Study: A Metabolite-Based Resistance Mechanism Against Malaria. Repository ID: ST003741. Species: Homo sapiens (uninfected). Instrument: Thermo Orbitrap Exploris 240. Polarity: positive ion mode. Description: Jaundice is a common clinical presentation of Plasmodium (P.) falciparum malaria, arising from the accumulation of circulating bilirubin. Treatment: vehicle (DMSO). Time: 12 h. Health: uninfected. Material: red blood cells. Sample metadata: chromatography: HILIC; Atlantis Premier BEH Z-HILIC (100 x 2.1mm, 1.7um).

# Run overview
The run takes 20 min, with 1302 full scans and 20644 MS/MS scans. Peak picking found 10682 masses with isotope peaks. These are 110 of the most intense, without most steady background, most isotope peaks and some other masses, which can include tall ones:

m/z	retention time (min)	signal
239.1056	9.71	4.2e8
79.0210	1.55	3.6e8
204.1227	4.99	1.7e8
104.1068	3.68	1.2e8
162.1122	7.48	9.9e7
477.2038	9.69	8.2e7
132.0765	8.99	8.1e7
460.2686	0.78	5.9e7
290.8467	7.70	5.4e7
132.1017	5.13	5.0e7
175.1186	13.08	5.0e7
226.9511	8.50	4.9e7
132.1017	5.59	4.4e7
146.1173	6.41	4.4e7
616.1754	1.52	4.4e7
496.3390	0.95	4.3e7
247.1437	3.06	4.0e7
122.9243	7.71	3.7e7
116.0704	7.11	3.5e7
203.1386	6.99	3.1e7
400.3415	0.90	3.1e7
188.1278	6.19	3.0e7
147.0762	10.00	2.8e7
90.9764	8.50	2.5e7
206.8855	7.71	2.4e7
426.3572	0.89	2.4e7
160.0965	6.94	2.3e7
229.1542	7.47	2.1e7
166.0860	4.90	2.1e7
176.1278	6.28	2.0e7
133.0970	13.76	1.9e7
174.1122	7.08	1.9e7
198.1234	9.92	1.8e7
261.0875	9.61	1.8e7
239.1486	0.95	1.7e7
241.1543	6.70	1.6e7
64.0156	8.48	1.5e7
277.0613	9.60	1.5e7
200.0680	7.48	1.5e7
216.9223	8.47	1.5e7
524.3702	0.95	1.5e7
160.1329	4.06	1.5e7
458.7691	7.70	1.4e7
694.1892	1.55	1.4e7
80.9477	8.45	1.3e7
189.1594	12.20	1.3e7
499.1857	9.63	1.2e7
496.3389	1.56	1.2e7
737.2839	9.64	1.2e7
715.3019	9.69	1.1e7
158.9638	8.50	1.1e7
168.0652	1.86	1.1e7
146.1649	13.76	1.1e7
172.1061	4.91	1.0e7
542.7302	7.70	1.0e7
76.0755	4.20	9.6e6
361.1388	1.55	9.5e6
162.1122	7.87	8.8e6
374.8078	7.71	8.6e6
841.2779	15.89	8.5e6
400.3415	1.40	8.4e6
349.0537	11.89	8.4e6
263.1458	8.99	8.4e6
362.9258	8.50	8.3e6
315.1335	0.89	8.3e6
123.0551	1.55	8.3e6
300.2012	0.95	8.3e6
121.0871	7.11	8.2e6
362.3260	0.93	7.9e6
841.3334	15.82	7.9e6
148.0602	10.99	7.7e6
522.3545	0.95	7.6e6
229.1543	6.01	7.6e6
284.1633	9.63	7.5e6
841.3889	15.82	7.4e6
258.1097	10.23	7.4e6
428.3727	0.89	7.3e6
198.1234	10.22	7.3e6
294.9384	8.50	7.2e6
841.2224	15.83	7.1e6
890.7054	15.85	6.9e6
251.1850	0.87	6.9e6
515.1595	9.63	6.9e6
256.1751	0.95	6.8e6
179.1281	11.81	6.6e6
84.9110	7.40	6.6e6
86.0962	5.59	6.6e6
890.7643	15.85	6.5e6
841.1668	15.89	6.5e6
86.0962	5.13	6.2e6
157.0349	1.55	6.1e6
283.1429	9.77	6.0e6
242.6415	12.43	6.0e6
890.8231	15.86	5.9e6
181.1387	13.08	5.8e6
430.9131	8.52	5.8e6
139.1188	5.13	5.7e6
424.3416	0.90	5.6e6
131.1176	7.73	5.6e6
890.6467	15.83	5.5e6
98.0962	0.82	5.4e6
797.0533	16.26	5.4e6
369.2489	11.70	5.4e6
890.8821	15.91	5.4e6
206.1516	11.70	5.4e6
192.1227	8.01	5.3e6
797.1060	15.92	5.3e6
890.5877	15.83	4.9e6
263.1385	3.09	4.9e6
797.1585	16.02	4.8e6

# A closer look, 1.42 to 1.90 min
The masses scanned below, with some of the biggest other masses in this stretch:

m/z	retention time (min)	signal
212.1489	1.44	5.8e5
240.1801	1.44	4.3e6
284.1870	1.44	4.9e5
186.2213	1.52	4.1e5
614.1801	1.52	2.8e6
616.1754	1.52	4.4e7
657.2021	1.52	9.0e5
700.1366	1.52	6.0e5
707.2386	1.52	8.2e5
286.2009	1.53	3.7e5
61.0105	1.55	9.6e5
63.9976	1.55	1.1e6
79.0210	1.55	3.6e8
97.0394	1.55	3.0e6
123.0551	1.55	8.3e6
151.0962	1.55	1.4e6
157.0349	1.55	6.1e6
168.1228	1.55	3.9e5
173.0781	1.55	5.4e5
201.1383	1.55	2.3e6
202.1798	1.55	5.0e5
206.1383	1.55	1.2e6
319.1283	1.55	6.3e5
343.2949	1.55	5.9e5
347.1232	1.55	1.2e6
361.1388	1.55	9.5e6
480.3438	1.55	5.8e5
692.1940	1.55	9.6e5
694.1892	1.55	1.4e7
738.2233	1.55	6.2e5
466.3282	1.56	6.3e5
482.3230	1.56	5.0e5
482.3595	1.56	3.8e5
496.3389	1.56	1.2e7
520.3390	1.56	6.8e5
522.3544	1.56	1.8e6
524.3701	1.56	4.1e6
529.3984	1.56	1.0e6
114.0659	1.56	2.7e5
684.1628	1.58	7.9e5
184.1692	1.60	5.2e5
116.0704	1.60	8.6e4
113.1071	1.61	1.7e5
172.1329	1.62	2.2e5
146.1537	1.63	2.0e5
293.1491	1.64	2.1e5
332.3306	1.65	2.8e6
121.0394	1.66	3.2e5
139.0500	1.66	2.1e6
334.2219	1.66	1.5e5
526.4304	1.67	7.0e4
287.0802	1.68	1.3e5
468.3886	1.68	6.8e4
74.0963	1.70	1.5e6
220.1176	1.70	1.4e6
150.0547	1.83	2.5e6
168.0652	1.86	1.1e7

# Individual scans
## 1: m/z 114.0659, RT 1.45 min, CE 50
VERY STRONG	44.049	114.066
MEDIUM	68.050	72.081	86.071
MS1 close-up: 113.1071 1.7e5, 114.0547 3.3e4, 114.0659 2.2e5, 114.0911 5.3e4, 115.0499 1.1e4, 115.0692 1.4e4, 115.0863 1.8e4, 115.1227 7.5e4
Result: Likely Creatinine, CN1CC(=O)NC1=N (C4H7N3O, [M+H]+).
Chance of each structure for C4H7N3O [M+H]+: Creatinine, CN1CC(=O)NC1=N 86%; none of these 14%
Fragment ions: 44.049 C2H6N+ loss of C2H2N2O; 86.071 C3H8N3+ loss of CO; 114.066 C4H8N3O+ precursor

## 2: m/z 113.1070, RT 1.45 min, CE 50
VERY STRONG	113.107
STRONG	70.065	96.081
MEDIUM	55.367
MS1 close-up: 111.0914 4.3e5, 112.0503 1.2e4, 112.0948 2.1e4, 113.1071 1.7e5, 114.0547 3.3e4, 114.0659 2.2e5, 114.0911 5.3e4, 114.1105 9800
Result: Likely formula C6H12N2 ([M+H]+, ion C6H13N2+).
Fragment ions: 70.065 C4H8N+ loss of C2H5N; 96.081 C6H10N+ loss of NH3; 113.107 C6H13N2+ precursor

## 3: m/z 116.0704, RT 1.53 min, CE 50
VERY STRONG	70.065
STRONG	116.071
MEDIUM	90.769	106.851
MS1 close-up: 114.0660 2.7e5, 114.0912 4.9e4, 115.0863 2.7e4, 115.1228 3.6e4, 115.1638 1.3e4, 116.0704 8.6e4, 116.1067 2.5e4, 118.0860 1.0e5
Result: Likely formula C5H9NO2 ([M+H]+, ion C5H10NO2+). Likely class: Carboxylic acids and derivatives. A better scan would help confirm this.
Chance of each structure for C5H9NO2 [M+H]+: Proline, O=C(O)C1CCCN1 33%; none of these 67%
Fragment ions: 70.065 C4H8N+ loss of CH2O2; 116.071 C5H10NO2+ precursor

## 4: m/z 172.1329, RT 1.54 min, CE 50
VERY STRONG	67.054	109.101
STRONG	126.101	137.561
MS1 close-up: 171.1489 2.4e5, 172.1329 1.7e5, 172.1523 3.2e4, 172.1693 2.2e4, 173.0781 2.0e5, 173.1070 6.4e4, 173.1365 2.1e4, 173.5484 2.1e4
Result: Ion formula C9H18NO2+; adduct and structure open. Likely class: Carboxylic acids and derivatives.
Fragment ions: 67.054 C5H7+ loss of C4H11NO2; 109.101 C8H13+ loss of CH5NO2

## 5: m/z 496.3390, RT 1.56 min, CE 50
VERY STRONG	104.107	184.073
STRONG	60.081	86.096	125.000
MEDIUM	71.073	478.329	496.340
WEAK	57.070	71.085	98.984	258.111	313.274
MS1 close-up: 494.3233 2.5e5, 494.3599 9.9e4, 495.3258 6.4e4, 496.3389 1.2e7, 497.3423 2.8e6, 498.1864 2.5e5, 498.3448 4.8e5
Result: Level 3: LPC 16:0 | C24H50NO7P | [M+H]+. Branching and the place of the chain on the backbone are not determined.
Fragment ions: 60.081 C3H10N+; 86.096 C5H12N+; 104.107 C5H14NO+; 125.000 C2H6O4P+; 184.073 C5H15NO4P+; 478.329 C24H49NO6P+ loss of H2O; 496.340 C24H51NO7P+ precursor

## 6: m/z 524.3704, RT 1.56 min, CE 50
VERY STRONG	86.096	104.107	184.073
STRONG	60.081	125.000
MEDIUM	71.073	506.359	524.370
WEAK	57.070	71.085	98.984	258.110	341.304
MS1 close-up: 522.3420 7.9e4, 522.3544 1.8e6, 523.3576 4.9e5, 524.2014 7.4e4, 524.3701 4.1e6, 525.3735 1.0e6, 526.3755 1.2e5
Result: [M+H]+ of LPC 18:0, C26H54NO7P (rule-based lipid annotation).
Fragment ions: 60.081 C3H10N+; 86.096 C5H12N+; 104.107 C5H14NO+; 125.000 C2H6O4P+; 184.073 C5H15NO4P+; 506.359 C26H53NO6P+ loss of H2O; 524.370 C26H55NO7P+ precursor

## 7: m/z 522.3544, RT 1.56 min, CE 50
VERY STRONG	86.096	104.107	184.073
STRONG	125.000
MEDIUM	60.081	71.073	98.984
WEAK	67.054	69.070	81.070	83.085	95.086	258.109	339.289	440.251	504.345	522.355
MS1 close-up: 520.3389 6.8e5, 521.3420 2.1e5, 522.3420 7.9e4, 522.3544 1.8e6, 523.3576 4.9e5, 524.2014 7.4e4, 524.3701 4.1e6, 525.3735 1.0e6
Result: [M+H]+ of LPC 18:1, C26H52NO7P (rule-based lipid annotation). The chain is known only by its carbons and double bonds.
Fragment ions: 60.081 C3H10N+; 86.096 C5H12N+; 98.984 H4O4P+; 104.107 C5H14NO+; 125.000 C2H6O4P+; 184.073 C5H15NO4P+; 522.355 C26H53NO7P+ precursor

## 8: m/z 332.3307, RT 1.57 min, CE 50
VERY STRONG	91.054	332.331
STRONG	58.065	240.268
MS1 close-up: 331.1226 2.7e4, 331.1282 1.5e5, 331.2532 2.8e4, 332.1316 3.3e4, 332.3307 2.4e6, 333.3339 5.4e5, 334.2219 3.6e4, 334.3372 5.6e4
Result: [M]+ of C23H42N: Benzyl-dimethyl-tetradecylammonium, CCCCCCCCCCCCCC[N+](C)(C)Cc1ccccc1, or an isomer much like it. Likely class: Benzene and substituted derivatives.
Fragment ions: 58.065 C3H8N+; 91.054 C7H7+; 240.268 C16H34N+ loss of C7H8; 332.331 C23H42N+ precursor

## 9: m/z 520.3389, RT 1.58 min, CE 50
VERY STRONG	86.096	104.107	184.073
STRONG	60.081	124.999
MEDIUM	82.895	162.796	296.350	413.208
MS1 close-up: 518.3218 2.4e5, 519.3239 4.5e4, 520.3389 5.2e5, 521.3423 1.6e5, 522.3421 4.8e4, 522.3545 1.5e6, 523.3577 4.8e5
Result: Fragments are those of a lysophosphatidylcholine. Mass fits LPC 18:2, C26H50NO7P, as [M+H]+. Double-bond position and branching are not determined.
Fragment ions: 60.081 C3H10N+; 86.096 C5H12N+; 104.107 C5H14NO+; 124.999 C2H6O4P+; 184.073 C5H15NO4P+

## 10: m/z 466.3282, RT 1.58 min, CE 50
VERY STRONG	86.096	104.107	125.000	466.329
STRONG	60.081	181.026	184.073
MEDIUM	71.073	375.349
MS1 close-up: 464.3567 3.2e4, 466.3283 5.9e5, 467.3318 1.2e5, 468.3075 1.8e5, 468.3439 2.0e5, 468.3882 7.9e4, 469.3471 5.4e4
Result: Lipid LPC O-15:1 (C23H48NO6P, [M+H]+); chains and positions are not fixed.
Fragment ions: 60.081 C3H10N+; 86.096 C5H12N+; 104.107 C5H14NO+; 125.000 C2H6O4P+; 181.026 C5H10O5P+; 184.073 C5H15NO4P+; 466.329 C23H49NO6P+ precursor

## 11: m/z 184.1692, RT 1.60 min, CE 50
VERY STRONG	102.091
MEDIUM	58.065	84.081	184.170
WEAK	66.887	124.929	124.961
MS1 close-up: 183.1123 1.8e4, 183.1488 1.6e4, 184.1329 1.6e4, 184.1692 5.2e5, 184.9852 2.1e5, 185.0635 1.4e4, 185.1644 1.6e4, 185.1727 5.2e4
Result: Ion formula C11H22NO+; adduct and structure open.
Fragment ions: 58.065 C3H8N+ loss of C8H14O; 84.081 C5H10N+ loss of C6H12O; 102.091 C5H12NO+ loss of C6H10; 184.170 C11H22NO+ precursor

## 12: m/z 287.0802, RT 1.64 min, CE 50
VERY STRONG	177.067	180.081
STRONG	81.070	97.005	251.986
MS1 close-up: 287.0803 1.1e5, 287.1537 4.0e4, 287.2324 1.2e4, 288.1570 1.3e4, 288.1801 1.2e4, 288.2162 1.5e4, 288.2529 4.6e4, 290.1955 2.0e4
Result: Likely formula C9H20O6P2 ([M+H]+, ion C9H21O6P2+).
Chance of each structure for C9H20O6P2 [M+H]+: CCC1(COP(C)(=O)OC)COP(C)(=O)OC1 40%; none of these 60%
Fragment ions: 81.070 C6H9+; 97.005 CH6O3P+ loss of C8H15O3P; 177.067 C7H14O3P+ loss of C2H7O3P

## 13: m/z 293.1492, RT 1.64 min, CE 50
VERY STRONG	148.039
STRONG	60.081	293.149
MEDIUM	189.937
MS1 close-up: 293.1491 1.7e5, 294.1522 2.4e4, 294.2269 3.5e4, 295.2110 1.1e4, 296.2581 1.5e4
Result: Likely formula C15H20N2O4 ([M+H]+, ion C15H21N2O4+).
Fragment ions: 60.081 C3H10N+; 148.039 C8H6NO2+ loss of C7H15NO2; 293.149 C15H21N2O4+ precursor

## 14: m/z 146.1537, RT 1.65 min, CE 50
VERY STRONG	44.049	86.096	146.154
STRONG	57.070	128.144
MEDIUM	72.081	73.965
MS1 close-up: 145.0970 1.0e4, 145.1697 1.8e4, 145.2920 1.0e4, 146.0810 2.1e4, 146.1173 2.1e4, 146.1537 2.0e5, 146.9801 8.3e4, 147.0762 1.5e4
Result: Likely formula C8H19NO ([M+H]+, ion C8H20NO+). Likely class: Organonitrogen compounds.
Chance of each structure for C8H19NO [M+H]+: N,N-dibutylhydroxylamine, CCCCN(O)CCCC 7%; 4-(butylamino)butan-2-ol, CCCCNCCC(C)O 6%; none of these 87%
Fragment ions: 44.049 C2H6N+ loss of C6H14O; 57.070 C4H9+ loss of C4H11NO; 72.081 C4H10N+ loss of C4H10O; 86.096 C5H12N+ loss of C3H8O; 128.144 C8H18N+ loss of H2O; 146.154 C8H20NO+ precursor

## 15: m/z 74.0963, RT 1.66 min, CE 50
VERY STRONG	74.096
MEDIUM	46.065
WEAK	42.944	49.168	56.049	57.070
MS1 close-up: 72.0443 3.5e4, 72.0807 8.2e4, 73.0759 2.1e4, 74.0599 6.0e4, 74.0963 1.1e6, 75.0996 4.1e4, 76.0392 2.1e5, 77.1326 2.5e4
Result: Ion formula C4H12N+; adduct and structure open. Likely class: Organonitrogen compounds. May be an in-source fragment.
Fragment ions: 46.065 C2H8N+ loss of C2H4; 57.070 C4H9+ loss of NH3; 74.096 C4H12N+ precursor

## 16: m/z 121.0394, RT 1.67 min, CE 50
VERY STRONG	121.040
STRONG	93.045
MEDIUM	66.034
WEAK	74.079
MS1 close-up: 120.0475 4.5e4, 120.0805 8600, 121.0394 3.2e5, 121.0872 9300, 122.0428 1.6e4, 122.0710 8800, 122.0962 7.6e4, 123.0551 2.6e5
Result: Ion formula C6H5N2O+; adduct and structure open.
Fragment ions: 66.034 C4H4N+ loss of C2HNO; 93.045 C5H5N2+ loss of CO; 121.040 C6H5N2O+ precursor

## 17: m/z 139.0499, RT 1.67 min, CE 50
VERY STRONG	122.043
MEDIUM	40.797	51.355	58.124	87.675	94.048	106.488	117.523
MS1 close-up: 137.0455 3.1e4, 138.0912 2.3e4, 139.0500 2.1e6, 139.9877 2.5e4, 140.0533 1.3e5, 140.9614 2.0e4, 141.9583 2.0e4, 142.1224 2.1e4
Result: Likely formula C6H6N2O2 ([M+H]+, ion C6H7N2O2+). Some main peaks are unassigned, so the spectrum may be mixed.

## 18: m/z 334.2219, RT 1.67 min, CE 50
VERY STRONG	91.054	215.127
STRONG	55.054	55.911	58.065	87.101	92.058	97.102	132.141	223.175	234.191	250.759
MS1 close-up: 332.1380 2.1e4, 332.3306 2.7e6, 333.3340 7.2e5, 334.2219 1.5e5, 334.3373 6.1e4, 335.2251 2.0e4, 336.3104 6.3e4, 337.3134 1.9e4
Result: Tentative composition C16H32NO6+. Another ion of the same compound would help confirm this.
Fragment ions: 55.054 C4H7+; 58.065 C3H8N+; 91.054 C7H7+; 97.102 C7H13+; 215.127 C11H19O4+ loss of C5H13NO2

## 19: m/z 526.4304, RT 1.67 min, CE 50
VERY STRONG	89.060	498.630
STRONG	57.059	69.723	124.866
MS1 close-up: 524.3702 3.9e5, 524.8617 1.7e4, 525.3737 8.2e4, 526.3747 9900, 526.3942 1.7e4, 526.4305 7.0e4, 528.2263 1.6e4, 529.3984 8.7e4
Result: Tentative composition C27H60NO8+. A better scan would help confirm this. Some main peaks are unassigned, so the spectrum may be mixed.

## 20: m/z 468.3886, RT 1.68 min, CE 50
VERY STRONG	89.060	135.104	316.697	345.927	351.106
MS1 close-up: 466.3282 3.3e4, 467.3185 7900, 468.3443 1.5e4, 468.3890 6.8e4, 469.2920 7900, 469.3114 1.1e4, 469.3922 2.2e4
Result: Tentative composition C24H54NO7+. A better scan would help confirm this. Some main peaks are unassigned, so the spectrum may be mixed.

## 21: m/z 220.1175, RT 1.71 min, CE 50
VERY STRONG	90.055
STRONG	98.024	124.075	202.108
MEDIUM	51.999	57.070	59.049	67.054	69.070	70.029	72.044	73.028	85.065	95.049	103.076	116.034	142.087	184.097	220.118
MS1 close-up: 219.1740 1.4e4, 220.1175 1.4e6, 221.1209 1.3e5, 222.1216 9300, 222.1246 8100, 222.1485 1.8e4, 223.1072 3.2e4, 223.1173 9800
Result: pantothenic acid, C9H17NO5, [M+H]+, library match (level 2). SMILES CC(C)(CO)C(O)C(=O)NCCC(=O)O. Compound class: Organooxygen compounds.
Fragment ions: 57.070 C4H9+ loss of C5H9NO5; 59.049 C3H7O+ loss of C6H11NO4; 67.054 C5H7+ loss of C4H11NO5; 69.070 C5H9+ loss of C4H9NO5; 70.029 C3H4NO+ loss of C6H14O4; 72.044 C3H6NO+ loss of C6H12O4; 73.028 C3H5O2+ loss of C6H13NO3; 85.065 C5H9O+ loss of C4H9NO4; 90.055 C3H8NO2+ loss of C6H10O3; 95.049 C6H7O+; 98.024 C4H4NO2+; 103.076 C5H11O2+ loss of C4H7NO3; 116.034 C4H6NO3+ loss of C5H12O2; 124.075 C7H10NO+; 142.087 C7H12NO2+ loss of C2H6O3; 184.097 C9H14NO3+ loss of 2 H2O; 202.108 C9H16NO4+ loss of H2O; 220.118 C9H18NO5+ precursor

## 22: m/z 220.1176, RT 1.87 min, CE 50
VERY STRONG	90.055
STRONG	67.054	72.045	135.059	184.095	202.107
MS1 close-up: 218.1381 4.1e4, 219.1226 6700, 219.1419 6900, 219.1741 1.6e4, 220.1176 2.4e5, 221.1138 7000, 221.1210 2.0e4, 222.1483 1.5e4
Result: Likely pantothenic acid, CC(C)(CO)C(O)C(=O)NCCC(=O)O (C9H17NO5, [M+H]+).
Chance of each structure for C9H17NO5 [M+H]+: pantothenic acid, CC(C)(CO)C(O)C(=O)NCCC(=O)O 86%; none of these 14%
Fragment ions: 67.054 C5H7+ loss of C4H11NO5; 72.045 C3H6NO+ loss of C6H12O4; 90.055 C3H8NO2+ loss of C6H10O3; 202.107 C9H16NO4+ loss of H2O

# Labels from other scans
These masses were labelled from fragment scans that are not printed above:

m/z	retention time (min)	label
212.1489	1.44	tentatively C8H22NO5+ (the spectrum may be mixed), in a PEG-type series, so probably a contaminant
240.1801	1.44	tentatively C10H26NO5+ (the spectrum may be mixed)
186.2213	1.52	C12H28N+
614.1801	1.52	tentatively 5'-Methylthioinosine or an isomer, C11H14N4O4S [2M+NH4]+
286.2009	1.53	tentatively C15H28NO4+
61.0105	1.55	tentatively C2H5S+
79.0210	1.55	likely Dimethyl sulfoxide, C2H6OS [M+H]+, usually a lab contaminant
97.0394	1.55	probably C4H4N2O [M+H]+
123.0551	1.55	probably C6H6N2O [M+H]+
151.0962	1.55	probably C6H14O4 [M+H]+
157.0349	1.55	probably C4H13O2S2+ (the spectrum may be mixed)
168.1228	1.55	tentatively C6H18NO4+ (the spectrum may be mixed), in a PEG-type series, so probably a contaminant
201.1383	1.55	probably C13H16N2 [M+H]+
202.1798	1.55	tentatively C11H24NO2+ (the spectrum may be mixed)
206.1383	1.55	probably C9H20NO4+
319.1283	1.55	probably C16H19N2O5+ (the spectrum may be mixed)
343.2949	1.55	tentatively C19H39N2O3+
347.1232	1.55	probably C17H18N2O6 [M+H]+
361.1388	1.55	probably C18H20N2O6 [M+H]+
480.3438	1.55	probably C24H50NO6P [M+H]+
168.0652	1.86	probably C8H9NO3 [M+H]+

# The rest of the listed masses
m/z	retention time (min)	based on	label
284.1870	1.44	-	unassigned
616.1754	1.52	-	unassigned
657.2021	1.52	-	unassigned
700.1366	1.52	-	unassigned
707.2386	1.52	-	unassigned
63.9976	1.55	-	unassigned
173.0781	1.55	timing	probably [M+Na]+ of the molecule that gives 151.0962 (C6H14O4)
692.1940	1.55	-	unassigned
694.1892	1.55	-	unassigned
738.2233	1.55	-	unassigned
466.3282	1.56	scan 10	LPC O-15:1, C23H48NO6P [M+H]+
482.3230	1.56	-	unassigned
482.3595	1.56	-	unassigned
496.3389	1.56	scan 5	LPC 16:0, C24H50NO7P [M+H]+
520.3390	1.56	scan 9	LPC 18:2, C26H50NO7P [M+H]+
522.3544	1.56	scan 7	LPC 18:1, C26H52NO7P [M+H]+
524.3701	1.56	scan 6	LPC 18:0, C26H54NO7P [M+H]+
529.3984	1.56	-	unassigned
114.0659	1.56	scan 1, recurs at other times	likely Creatinine, C4H7N3O [M+H]+ (perhaps background, or a peak's tail)
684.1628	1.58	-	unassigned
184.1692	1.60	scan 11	C11H22NO+
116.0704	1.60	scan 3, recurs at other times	probably C5H9NO2 [M+H]+ (perhaps background, or a peak's tail)
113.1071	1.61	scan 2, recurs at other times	probably C6H12N2 [M+H]+ (perhaps background, or a peak's tail)
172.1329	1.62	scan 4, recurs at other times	C9H18NO2+ (perhaps background, or a peak's tail)
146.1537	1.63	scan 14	probably C8H19NO [M+H]+
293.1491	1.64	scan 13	probably C15H20N2O4 [M+H]+
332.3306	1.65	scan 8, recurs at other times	Benzyl-dimethyl-tetradecylammonium or an isomer, C23H42N [M]+, usually a lab contaminant (perhaps background, or a peak's tail)
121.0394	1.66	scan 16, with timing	probably [M+H-H2O]+ of the molecule that gives 139.0500 (C6H6N2O2)
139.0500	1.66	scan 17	probably C6H6N2O2 [M+H]+ (the spectrum may be mixed)
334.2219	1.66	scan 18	tentatively C16H32NO6+
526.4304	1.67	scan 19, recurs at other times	tentatively C27H60NO8+ (the spectrum may be mixed) (perhaps background, or a peak's tail)
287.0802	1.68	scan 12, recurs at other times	probably C9H20O6P2 [M+H]+ (perhaps background, or a peak's tail)
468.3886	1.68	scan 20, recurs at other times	tentatively C24H54NO7+ (the spectrum may be mixed) (perhaps background, or a peak's tail)
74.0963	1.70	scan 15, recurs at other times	C4H12N+ (perhaps background, or a peak's tail)
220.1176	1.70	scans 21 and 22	putatively pantothenic acid, C9H17NO5 [M+H]+
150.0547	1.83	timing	probably [M+H-H2O]+ of the molecule that gives 168.0652 (C8H9NO3)

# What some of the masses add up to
- At 1.55 min, 2 masses probably come from one molecule, C6H14O4: 151.0962 [M+H]+ and 173.0781 [M+Na]+.
- At 1.66 min, 2 masses probably come from one molecule, C6H6N2O2: 139.0500 [M+H]+ and 121.0394 [M+H-H2O]+.
- At 1.86 min, 2 masses probably come from one molecule, C8H9NO3: 168.0652 [M+H]+ and 150.0547 [M+H-H2O]+.